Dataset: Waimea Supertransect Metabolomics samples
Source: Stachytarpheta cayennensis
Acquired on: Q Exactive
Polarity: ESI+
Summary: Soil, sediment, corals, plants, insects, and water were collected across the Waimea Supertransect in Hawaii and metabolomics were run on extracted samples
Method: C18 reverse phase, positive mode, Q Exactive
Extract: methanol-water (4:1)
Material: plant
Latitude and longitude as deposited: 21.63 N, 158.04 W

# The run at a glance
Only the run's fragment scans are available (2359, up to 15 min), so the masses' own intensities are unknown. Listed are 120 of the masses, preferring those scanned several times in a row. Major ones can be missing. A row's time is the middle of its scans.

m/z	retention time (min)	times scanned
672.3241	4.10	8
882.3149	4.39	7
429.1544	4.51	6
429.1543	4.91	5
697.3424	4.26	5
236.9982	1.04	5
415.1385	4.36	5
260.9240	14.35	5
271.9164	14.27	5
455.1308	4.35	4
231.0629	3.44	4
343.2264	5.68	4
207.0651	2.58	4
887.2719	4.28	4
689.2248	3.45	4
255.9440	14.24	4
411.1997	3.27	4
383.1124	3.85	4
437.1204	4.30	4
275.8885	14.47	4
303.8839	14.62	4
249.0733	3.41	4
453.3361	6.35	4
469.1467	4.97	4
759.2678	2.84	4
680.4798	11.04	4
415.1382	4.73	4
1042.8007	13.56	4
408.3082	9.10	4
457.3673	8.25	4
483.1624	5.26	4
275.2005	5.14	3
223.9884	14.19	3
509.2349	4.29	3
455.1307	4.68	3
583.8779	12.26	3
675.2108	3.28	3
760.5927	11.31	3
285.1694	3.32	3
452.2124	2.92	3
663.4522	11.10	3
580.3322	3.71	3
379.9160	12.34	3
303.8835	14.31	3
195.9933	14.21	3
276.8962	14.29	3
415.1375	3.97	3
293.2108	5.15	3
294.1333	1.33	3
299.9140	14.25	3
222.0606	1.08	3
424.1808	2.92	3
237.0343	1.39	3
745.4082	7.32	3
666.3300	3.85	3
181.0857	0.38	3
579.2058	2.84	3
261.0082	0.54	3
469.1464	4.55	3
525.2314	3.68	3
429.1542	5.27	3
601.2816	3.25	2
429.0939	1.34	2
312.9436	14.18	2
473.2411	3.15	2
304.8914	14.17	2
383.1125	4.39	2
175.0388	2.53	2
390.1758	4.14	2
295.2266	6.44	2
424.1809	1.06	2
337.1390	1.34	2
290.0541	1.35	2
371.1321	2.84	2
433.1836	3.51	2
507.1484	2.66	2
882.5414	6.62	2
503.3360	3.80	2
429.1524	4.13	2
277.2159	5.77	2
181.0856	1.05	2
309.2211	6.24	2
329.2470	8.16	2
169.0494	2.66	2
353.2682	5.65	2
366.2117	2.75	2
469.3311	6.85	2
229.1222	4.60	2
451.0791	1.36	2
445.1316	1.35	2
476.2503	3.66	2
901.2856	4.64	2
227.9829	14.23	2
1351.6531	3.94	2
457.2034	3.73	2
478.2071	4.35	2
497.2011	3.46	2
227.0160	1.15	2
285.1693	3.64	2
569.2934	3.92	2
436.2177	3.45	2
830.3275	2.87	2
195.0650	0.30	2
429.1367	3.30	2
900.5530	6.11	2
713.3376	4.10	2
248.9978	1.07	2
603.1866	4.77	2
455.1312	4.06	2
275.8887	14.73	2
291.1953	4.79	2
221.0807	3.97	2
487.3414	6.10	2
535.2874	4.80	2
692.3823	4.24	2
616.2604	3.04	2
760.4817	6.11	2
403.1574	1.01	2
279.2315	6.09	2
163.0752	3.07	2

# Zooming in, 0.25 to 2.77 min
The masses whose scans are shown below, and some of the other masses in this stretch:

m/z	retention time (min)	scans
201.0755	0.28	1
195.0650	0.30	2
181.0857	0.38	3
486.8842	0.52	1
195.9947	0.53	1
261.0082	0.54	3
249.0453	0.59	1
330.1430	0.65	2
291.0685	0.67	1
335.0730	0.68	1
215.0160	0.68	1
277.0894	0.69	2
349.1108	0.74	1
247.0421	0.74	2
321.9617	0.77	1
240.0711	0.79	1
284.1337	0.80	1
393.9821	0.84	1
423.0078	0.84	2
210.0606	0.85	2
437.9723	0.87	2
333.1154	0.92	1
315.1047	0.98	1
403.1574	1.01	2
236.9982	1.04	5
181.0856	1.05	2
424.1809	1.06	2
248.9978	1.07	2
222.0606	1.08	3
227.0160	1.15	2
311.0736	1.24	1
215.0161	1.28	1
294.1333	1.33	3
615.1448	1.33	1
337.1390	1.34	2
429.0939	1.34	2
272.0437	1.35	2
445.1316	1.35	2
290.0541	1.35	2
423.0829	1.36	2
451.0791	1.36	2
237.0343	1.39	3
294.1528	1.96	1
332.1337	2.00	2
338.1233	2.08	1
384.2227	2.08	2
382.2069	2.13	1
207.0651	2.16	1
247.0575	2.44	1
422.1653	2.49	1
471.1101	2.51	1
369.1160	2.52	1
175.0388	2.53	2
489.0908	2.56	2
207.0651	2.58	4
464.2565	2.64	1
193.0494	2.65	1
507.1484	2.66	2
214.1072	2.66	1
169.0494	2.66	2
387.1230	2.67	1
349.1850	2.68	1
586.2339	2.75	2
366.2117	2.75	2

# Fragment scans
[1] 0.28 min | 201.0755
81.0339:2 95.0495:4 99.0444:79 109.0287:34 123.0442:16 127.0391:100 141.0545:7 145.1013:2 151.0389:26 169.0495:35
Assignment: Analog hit: 3-hydroxy-4-methoxy-2,3-dihydropyran-6-one | COC1=CC(=O)OCC1O | [M+H]+ | delta +56.0262 | +C3H4O. That gives C9H12O5 ([M+H]+). The link is tentative.
Assigned peaks: 99.0444 C5H7O2+ (loss of C4H6O3); 109.0287 C6H5O2+ (loss of C3H8O3); 123.0442 C7H7O2+ (loss of C2H6O3); 127.0391 C6H7O3+ (loss of C3H6O2); 141.0545 C7H9O3+ (loss of C2H4O2); 151.0389 C8H7O3+; 169.0495 C8H9O4+ (loss of CH4O)

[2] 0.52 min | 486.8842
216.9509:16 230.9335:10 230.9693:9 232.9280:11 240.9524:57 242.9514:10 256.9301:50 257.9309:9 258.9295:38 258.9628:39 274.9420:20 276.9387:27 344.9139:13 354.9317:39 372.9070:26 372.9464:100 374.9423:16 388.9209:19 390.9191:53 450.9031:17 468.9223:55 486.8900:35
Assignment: Likely inorganic or metal-containing ion. (p = 0.65)

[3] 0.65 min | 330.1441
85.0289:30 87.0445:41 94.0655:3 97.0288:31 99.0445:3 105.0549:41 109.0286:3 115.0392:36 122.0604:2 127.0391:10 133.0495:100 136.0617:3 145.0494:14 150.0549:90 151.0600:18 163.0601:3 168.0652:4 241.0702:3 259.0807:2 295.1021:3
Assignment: Small ions: 145.0494 C6H9O4+, 133.0495 C5H9O4+, 127.0391 C6H7O3+, 115.0392 C5H7O3+, 105.0549 C4H9O3+, 97.0288 C5H5O2+, 87.0445 C4H7O2+, 85.0289 C4H5O2+. Candidate ion formulas, none certain: C17H20N3O4+ 0.32. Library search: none.

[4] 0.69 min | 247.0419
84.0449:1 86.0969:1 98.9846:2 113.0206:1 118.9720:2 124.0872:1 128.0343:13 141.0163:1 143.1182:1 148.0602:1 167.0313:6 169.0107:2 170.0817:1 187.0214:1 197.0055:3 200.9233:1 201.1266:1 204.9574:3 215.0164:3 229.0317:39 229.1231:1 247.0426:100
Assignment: Ion C7H12NaO8+, likely [M+Na]+ of C7H12O8; structure open. (p = 0.99).
Assigned peaks: 167.0313 C6H8NaO4+ (loss of CH4O4); 169.0107 C5H6NaO5+ (loss of C2H6O3); 215.0164 C6H8NaO7+ (loss of CH4O); 229.0317 C7H10NaO7+ (loss of H2O); 247.0426 C7H12NaO8+ (precursor)

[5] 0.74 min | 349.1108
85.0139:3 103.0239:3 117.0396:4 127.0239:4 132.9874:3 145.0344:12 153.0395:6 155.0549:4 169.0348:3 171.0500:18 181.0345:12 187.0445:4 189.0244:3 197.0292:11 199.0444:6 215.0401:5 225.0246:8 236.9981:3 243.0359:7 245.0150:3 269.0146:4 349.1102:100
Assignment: Best ion formula, uncertain: C12H22NaO10+. This ion alone may not settle the call. (p = 0.52).
Assigned peaks: 153.0395 C4H9O6+ (loss of C8H13NaO4); 155.0549 C4H11O6+ (loss of C8H11NaO4); 169.0348 C4H9O7+ (loss of C8H13NaO3); 171.0500 C4H11O7+ (loss of C8H11NaO3); 181.0345 C5H9O7+ (loss of C7H13NaO3); 187.0445 C4H11O8+ (loss of C8H11NaO2); 197.0292 C5H9O8+ (loss of C7H13NaO2); 199.0444 C5H11O8+ (loss of C7H11NaO2); 215.0401 C5H11O9+ (loss of C7H11NaO); 225.0246 C6H9O9+ (loss of C6H13NaO); 349.1102 C12H22NaO10+ (precursor)

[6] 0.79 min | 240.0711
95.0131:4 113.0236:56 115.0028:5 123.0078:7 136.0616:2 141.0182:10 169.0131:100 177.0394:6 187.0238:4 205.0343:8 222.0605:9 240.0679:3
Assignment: Composition C7H14NO8+; not identified further. (p = 1.00).
Assigned peaks: 95.0131 C5H3O2+; 113.0236 C5H5O3+; 115.0028 C4H3O4+; 141.0182 C6H5O4+; 169.0131 C7H5O5+; 177.0394 C6H9O6+ (loss of CH5NO2); 205.0343 C7H9O7+ (loss of H2O + NH3); 222.0605 C7H12NO7+ (loss of H2O)

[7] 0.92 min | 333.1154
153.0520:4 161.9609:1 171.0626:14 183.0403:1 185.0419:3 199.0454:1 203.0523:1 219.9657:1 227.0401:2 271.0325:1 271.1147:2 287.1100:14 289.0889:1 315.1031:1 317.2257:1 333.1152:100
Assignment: Ion C12H22NaO9+, likely [M+Na]+ of C12H22O9; structure open. (p = 0.98).
Assigned peaks: 153.0520 C6H10NaO3+ (loss of C6H12O6); 171.0626 C6H12NaO4+ (loss of C6H10O5); 185.0419 C6H10NaO5+ (loss of C6H12O4); 199.0454 C5H11O8+ (loss of C7H11NaO); 203.0523 C6H12NaO6+ (loss of C6H10O3); 227.0401 C6H11O9+ (loss of C6H11Na); 271.1147 C11H20NaO6+ (loss of CH2O3); 287.1100 C11H20NaO7+ (loss of CH2O2); 289.0889 C10H18NaO8+ (loss of C2H4O); 333.1152 C12H22NaO9+ (precursor)

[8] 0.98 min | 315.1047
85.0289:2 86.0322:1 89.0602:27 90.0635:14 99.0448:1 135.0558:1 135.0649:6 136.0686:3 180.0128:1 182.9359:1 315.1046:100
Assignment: Composition C12H20NaO8+; not identified further. This ion alone may not settle the call. (p = 0.90).
Assigned peaks: 85.0289 C4H5O2+; 89.0602 C4H9O2+; 135.0649 C5H11O4+ (loss of C7H9NaO4); 315.1046 C12H20NaO8+ (precursor)

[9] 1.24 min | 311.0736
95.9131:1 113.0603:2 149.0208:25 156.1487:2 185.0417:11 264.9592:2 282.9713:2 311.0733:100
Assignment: Ion C12H16NaO8+, likely [M+Na]+ of C12H16O8; structure open. (p = 0.99). Likely class: Organooxygen compounds.
Assigned peaks: 113.0603 C6H9O2+ (loss of C6H7NaO6); 149.0208 C6H6NaO3+ (loss of C6H10O5); 185.0417 C6H10NaO5+ (loss of C6H6O3); 311.0733 C12H16NaO8+ (precursor)
Ranked candidates for C12H16O8 [M+Na]+: Glucosylisomaltol, CC(=O)c1occc1OC1OC(CO)C(O)C(O)C1O: 0.13; Cc1occc(=O)c1OC1OC(CO)C(O)C(O)C1O: 0.08; none of these: 0.79

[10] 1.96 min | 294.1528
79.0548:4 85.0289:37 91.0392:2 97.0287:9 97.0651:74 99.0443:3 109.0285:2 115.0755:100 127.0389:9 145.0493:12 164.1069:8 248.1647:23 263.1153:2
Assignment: Best ion formula, uncertain: C12H24NO7+. (p = 0.74).
Assigned peaks: 79.0548 C6H7+; 85.0289 C4H5O2+; 97.0287 C5H5O2+; 97.0651 C6H9O+ (loss of C6H15NO6); 115.0755 C6H11O2+ (loss of C6H13NO5); 127.0389 C6H7O3+; 145.0493 C6H9O4+ (loss of C6H15NO3); 164.1069 C10H14NO+

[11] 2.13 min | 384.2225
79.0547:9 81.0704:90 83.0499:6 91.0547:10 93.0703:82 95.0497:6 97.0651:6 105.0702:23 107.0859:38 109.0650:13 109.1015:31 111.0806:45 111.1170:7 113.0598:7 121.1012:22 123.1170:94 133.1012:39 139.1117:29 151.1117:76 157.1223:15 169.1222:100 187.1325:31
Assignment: Ion C16H34NO9+, likely [M+NH4]+ of C16H30O9; structure open. (p = 0.99).
Assigned peaks: 79.0547 C6H7+; 81.0704 C6H9+; 83.0499 C5H7O+; 91.0547 C7H7+; 93.0703 C7H9+; 95.0497 C6H7O+; 97.0651 C6H9O+; 105.0702 C8H9+; 107.0859 C8H11+; 109.0650 C7H9O+; 109.1015 C8H13+; 111.0806 C7H11O+; 111.1170 C8H15+; 113.0598 C6H9O2+; 121.1012 C9H13+; 123.1170 C9H15+; 133.1012 C10H13+; 139.1117 C9H15O+; 151.1117 C10H15O+; 157.1223 C9H17O2+; 169.1222 C10H17O2+; 187.1325 C10H19O3+ (loss of C6H15NO6)

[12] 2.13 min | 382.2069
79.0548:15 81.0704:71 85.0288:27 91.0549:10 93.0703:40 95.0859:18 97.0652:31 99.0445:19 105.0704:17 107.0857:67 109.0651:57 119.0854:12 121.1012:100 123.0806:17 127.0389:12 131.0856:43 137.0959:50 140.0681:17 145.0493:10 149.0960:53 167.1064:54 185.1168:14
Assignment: Composition C16H32NO9+; not identified further. (p = 0.99).
Assigned peaks: 79.0548 C6H7+; 81.0704 C6H9+; 85.0288 C4H5O2+; 91.0549 C7H7+; 93.0703 C7H9+; 95.0859 C7H11+; 97.0652 C6H9O+; 99.0445 C5H7O2+; 105.0704 C8H9+; 107.0857 C8H11+; 109.0651 C7H9O+; 119.0854 C9H11+; 121.1012 C9H13+; 123.0806 C8H11O+; 127.0389 C6H7O3+; 131.0856 C10H11+; 137.0959 C9H13O+; 145.0493 C6H9O4+; 149.0960 C10H13O+; 167.1064 C10H15O2+; 185.1168 C10H17O3+ (loss of C6H15NO6)

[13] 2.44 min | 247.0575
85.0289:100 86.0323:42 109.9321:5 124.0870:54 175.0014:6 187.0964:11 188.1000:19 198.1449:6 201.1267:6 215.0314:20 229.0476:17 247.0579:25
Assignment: Best ion formula, uncertain: C11H12NaO5+. This ion alone may not settle the call. (p = 0.85).
Assigned peaks: 85.0289 C4H5O2+ (loss of C7H7NaO3); 215.0314 C10H8NaO4+ (loss of CH4O); 229.0476 C11H10NaO4+ (loss of H2O); 247.0579 C11H12NaO5+ (precursor)

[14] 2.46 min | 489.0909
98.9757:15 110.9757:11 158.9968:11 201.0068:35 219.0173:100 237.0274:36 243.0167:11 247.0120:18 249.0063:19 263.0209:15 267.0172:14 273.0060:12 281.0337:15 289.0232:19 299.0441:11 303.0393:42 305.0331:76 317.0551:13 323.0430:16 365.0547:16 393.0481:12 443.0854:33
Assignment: Likely metal adduct ion. (p = 0.58)

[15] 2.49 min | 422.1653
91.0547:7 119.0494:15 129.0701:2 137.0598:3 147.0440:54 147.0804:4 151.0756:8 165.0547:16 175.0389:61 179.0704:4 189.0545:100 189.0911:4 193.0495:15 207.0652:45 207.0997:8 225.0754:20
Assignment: Tentatively gardenoside, COC(=O)C1=COC(OC2OC(CO)C(O)C(O)C2O)C2C1C=CC2(O)CO or a related isomer (C17H24O11, [M+NH4]+). (p = 0.57). Likely class: Prenol lipids.
Assigned peaks: 91.0547 C7H7+; 119.0494 C8H7O+; 147.0440 C9H7O2+; 151.0756 C9H11O2+; 165.0547 C9H9O3+; 175.0389 C10H7O3+; 179.0704 C10H11O3+; 189.0545 C11H9O3+; 193.0495 C10H9O4+; 207.0652 C11H11O4+; 225.0754 C11H13O5+ (loss of C6H15NO6)

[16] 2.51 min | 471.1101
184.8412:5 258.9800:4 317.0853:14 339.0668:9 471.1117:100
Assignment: Best ion formula, uncertain: C18H24NaO13+.

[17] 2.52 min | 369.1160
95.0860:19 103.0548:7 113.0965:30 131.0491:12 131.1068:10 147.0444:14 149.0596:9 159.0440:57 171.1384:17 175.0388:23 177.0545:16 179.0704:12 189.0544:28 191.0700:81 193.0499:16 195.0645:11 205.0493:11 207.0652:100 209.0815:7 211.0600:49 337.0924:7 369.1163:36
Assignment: Tentatively Feretoside, COC(=O)C1=COC(OC2OC(CO)C(O)C(O)C2O)C2C(CO)=CC(O)C12 or a related isomer (C17H24O11, [M+H-2H2O]+). (p = 0.51).
Assigned peaks: 95.0860 C7H11+; 103.0548 C8H7+; 113.0965 C7H13O+; 131.0491 C9H7O+; 131.1068 C7H15O2+; 147.0444 C9H7O2+; 149.0596 C9H9O2+; 159.0440 C10H7O2+; 175.0388 C10H7O3+ (loss of C7H14O6); 177.0545 C10H9O3+ (loss of C7H12O6); 179.0704 C10H11O3+ (loss of C7H10O6); 189.0544 C11H9O3+ (loss of C6H12O6); 191.0700 C11H11O3+ (loss of C6H10O6); 193.0499 C10H9O4+ (loss of C7H12O5); 195.0645 C10H11O4+ (loss of C7H10O5); 205.0493 C11H9O4+ (loss of C6H12O5); 207.0652 C11H11O4+ (loss of C6H10O5); 209.0815 C11H13O4+ (loss of C6H8O5); 211.0600 C10H11O5+ (loss of C7H10O4); 337.0924 C16H17O8+ (loss of CH4O); 369.1163 C17H21O9+ (precursor)

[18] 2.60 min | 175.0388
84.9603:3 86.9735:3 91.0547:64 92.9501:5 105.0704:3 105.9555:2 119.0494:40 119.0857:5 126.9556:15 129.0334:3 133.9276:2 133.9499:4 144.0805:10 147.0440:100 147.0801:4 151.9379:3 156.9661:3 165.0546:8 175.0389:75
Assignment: Composition C10H7O3+; not identified further. This scan alone may not settle the call. (p = 0.98).
Assigned peaks: 91.0547 C7H7+ (loss of C3O3); 119.0494 C8H7O+ (loss of C2O2); 147.0440 C9H7O2+ (loss of CO); 175.0389 C10H7O3+ (precursor)

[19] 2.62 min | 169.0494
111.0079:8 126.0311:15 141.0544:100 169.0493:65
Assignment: Tentatively 2,6-Dimethoxyquinone, COC1=CC(=O)C=C(OC)C1=O or a related isomer (C8H8O4, [M+H]+). (p = 0.61).
Assigned peaks: 111.0079 C5H3O3+ (loss of C3H6O); 126.0311 C6H6O3+•; 141.0544 C7H9O3+ (loss of CO); 169.0493 C8H9O4+ (precursor)
Ranked candidates for C8H8O4 [M+H]+: 2,6-Dimethoxyquinone, COC1=CC(=O)C=C(OC)C1=O: 0.27; 3-methoxy-6-methylcyclohex-5-ene-1,2,4-trione, COC1C(=O)C=C(C)C(=O)C1=O: 0.06; none of these: 0.67

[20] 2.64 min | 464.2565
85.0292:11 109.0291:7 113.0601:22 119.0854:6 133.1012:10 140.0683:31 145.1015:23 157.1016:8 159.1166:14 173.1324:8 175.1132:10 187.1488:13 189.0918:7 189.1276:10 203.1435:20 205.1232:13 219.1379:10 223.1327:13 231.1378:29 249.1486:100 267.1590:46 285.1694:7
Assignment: Small ions: 173.1324 C13H17+, 159.1166 C12H15+, 157.1016 C12H13+, 145.1015 C11H13+, 133.1012 C10H13+, 119.0854 C9H11+, 113.0601 C6H9O2+. No confident formula. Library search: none.

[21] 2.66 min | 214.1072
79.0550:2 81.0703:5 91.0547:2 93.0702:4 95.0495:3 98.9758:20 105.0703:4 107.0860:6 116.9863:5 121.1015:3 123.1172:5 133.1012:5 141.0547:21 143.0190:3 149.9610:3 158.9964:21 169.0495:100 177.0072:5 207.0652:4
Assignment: Best ion formula, uncertain: C10H16NO4+. (p = 0.80).
Assigned peaks: 81.0703 C6H9+ (loss of C4H7NO4); 105.0703 C8H9+ (loss of C2H7NO4); 107.0860 C8H11+ (loss of C2H5NO4); 123.1172 C9H15+ (loss of CHNO4); 141.0547 C7H9O3+ (loss of C3H7NO); 169.0495 C8H9O4+ (loss of C2H7N)

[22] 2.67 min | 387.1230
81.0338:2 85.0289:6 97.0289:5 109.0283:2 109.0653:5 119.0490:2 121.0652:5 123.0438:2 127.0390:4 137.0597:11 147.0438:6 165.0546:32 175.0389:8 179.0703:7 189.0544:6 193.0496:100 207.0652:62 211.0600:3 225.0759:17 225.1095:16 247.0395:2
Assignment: Candidate ion formulas, none certain: C24H19O5+ 0.56. Assuming C24H19O5+: fragment formulas: 207.0652 C11H11O4+, 193.0496 C10H9O4+, 189.0544 C11H9O3+, 179.0703 C10H11O3+, 175.0389 C10H7O3+, 165.0546 C9H9O3+, 147.0438 C9H7O2+, 137.0597 C8H9O2+, 121.0652 C8H9O+, 109.0653 C7H9O+, 97.0289 C5H5O2+, 85.0289 C4H5O2+. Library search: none.

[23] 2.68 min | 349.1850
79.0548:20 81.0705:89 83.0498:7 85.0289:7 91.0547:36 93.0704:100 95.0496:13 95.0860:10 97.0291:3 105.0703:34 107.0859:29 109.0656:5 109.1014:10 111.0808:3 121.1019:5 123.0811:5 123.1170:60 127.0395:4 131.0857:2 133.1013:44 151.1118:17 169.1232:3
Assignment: Ion C16H29O8+, likely [M+H]+ of C16H28O8; structure open. (p = 0.95).
Assigned peaks: 79.0548 C6H7+; 81.0705 C6H9+; 83.0498 C5H7O+; 85.0289 C4H5O2+; 91.0547 C7H7+; 93.0704 C7H9+; 95.0496 C6H7O+; 95.0860 C7H11+; 105.0703 C8H9+; 107.0859 C8H11+; 109.0656 C7H9O+; 109.1014 C8H13+; 121.1019 C9H13+; 123.0811 C8H11O+; 123.1170 C9H15+; 133.1013 C10H13+; 151.1118 C10H15O+ (loss of C6H14O7)

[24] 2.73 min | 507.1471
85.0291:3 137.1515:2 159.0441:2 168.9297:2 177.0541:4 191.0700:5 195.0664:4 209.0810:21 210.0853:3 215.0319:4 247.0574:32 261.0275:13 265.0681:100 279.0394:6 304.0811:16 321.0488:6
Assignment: Best ion formula, uncertain: C22H28NaO12+. (p = 0.59).
Assigned peaks: 177.0541 C10H9O3+; 191.0700 C11H11O3+; 209.0810 C11H13O4+; 247.0574 C11H12NaO5+; 265.0681 C11H14NaO6+

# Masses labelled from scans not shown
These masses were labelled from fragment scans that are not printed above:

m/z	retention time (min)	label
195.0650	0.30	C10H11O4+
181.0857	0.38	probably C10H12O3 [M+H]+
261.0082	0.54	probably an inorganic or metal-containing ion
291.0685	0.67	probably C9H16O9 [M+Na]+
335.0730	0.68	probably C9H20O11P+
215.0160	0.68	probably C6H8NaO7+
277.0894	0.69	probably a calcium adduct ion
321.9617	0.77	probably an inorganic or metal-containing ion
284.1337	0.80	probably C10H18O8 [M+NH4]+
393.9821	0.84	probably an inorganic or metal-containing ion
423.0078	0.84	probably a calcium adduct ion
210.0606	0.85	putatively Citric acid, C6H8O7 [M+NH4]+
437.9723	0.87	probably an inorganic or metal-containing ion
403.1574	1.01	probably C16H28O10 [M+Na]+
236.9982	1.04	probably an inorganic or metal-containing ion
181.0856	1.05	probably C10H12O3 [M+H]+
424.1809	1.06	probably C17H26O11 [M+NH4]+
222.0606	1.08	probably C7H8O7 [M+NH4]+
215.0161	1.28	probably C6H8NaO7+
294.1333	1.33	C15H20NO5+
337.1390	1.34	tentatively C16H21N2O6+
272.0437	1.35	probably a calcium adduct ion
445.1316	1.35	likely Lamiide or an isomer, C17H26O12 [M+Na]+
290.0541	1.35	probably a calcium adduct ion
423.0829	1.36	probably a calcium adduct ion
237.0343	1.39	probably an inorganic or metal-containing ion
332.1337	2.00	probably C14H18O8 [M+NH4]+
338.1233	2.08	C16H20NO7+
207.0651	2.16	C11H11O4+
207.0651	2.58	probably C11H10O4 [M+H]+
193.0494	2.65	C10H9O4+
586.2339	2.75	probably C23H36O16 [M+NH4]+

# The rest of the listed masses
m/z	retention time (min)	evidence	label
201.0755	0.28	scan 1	probably C9H12O5 [M+H]+
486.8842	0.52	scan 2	probably an inorganic or metal-containing ion
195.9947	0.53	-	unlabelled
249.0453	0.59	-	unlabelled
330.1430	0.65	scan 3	unlabelled
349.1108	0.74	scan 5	tentatively C12H22NaO10+
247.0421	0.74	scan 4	probably C7H12O8 [M+Na]+
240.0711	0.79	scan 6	C7H14NO8+
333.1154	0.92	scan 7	probably C12H22O9 [M+Na]+
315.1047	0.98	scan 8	probably C12H20NaO8+
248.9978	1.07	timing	probably [M+2Na-H]+ of the molecule that gives 222.0606 (C7H8O7)
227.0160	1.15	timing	probably [M+Na]+ of the molecule that gives 222.0606 (C7H8O7)
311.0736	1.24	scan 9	probably C12H16O8 [M+Na]+
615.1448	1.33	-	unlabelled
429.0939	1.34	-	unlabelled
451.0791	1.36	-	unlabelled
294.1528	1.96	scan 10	tentatively C12H24NO7+
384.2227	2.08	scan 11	probably C16H30O9 [M+NH4]+
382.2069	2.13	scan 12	C16H32NO9+
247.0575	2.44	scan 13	tentatively C11H12NaO5+
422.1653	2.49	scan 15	tentatively gardenoside or an isomer, C17H24O11 [M+NH4]+
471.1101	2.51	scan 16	tentatively C18H24NaO13+
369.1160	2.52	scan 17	tentatively Feretoside or an isomer, C17H24O11 [M+H-2H2O]+
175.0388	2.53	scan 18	probably C10H7O3+
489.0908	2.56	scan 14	probably a metal adduct ion
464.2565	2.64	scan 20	unlabelled
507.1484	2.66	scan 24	tentatively C22H28NaO12+
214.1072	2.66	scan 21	tentatively C10H16NO4+
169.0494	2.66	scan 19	tentatively 2,6-Dimethoxyquinone or an isomer, C8H8O4 [M+H]+
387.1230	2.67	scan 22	unlabelled
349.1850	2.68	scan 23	probably C16H28O8 [M+H]+
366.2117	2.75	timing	probably [M+NH4]+ of the molecule that gives 349.1850 (C16H28O8)

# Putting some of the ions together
- At 1.08 min, 3 masses probably come from one molecule, C7H8O7: 222.0606 [M+NH4]+, 227.0160 [M+Na]+ and 248.9978 [M+2Na-H]+.
- At 2.68 min, 2 masses probably come from one molecule, C16H28O8: 349.1850 [M+H]+ and 366.2117 [M+NH4]+.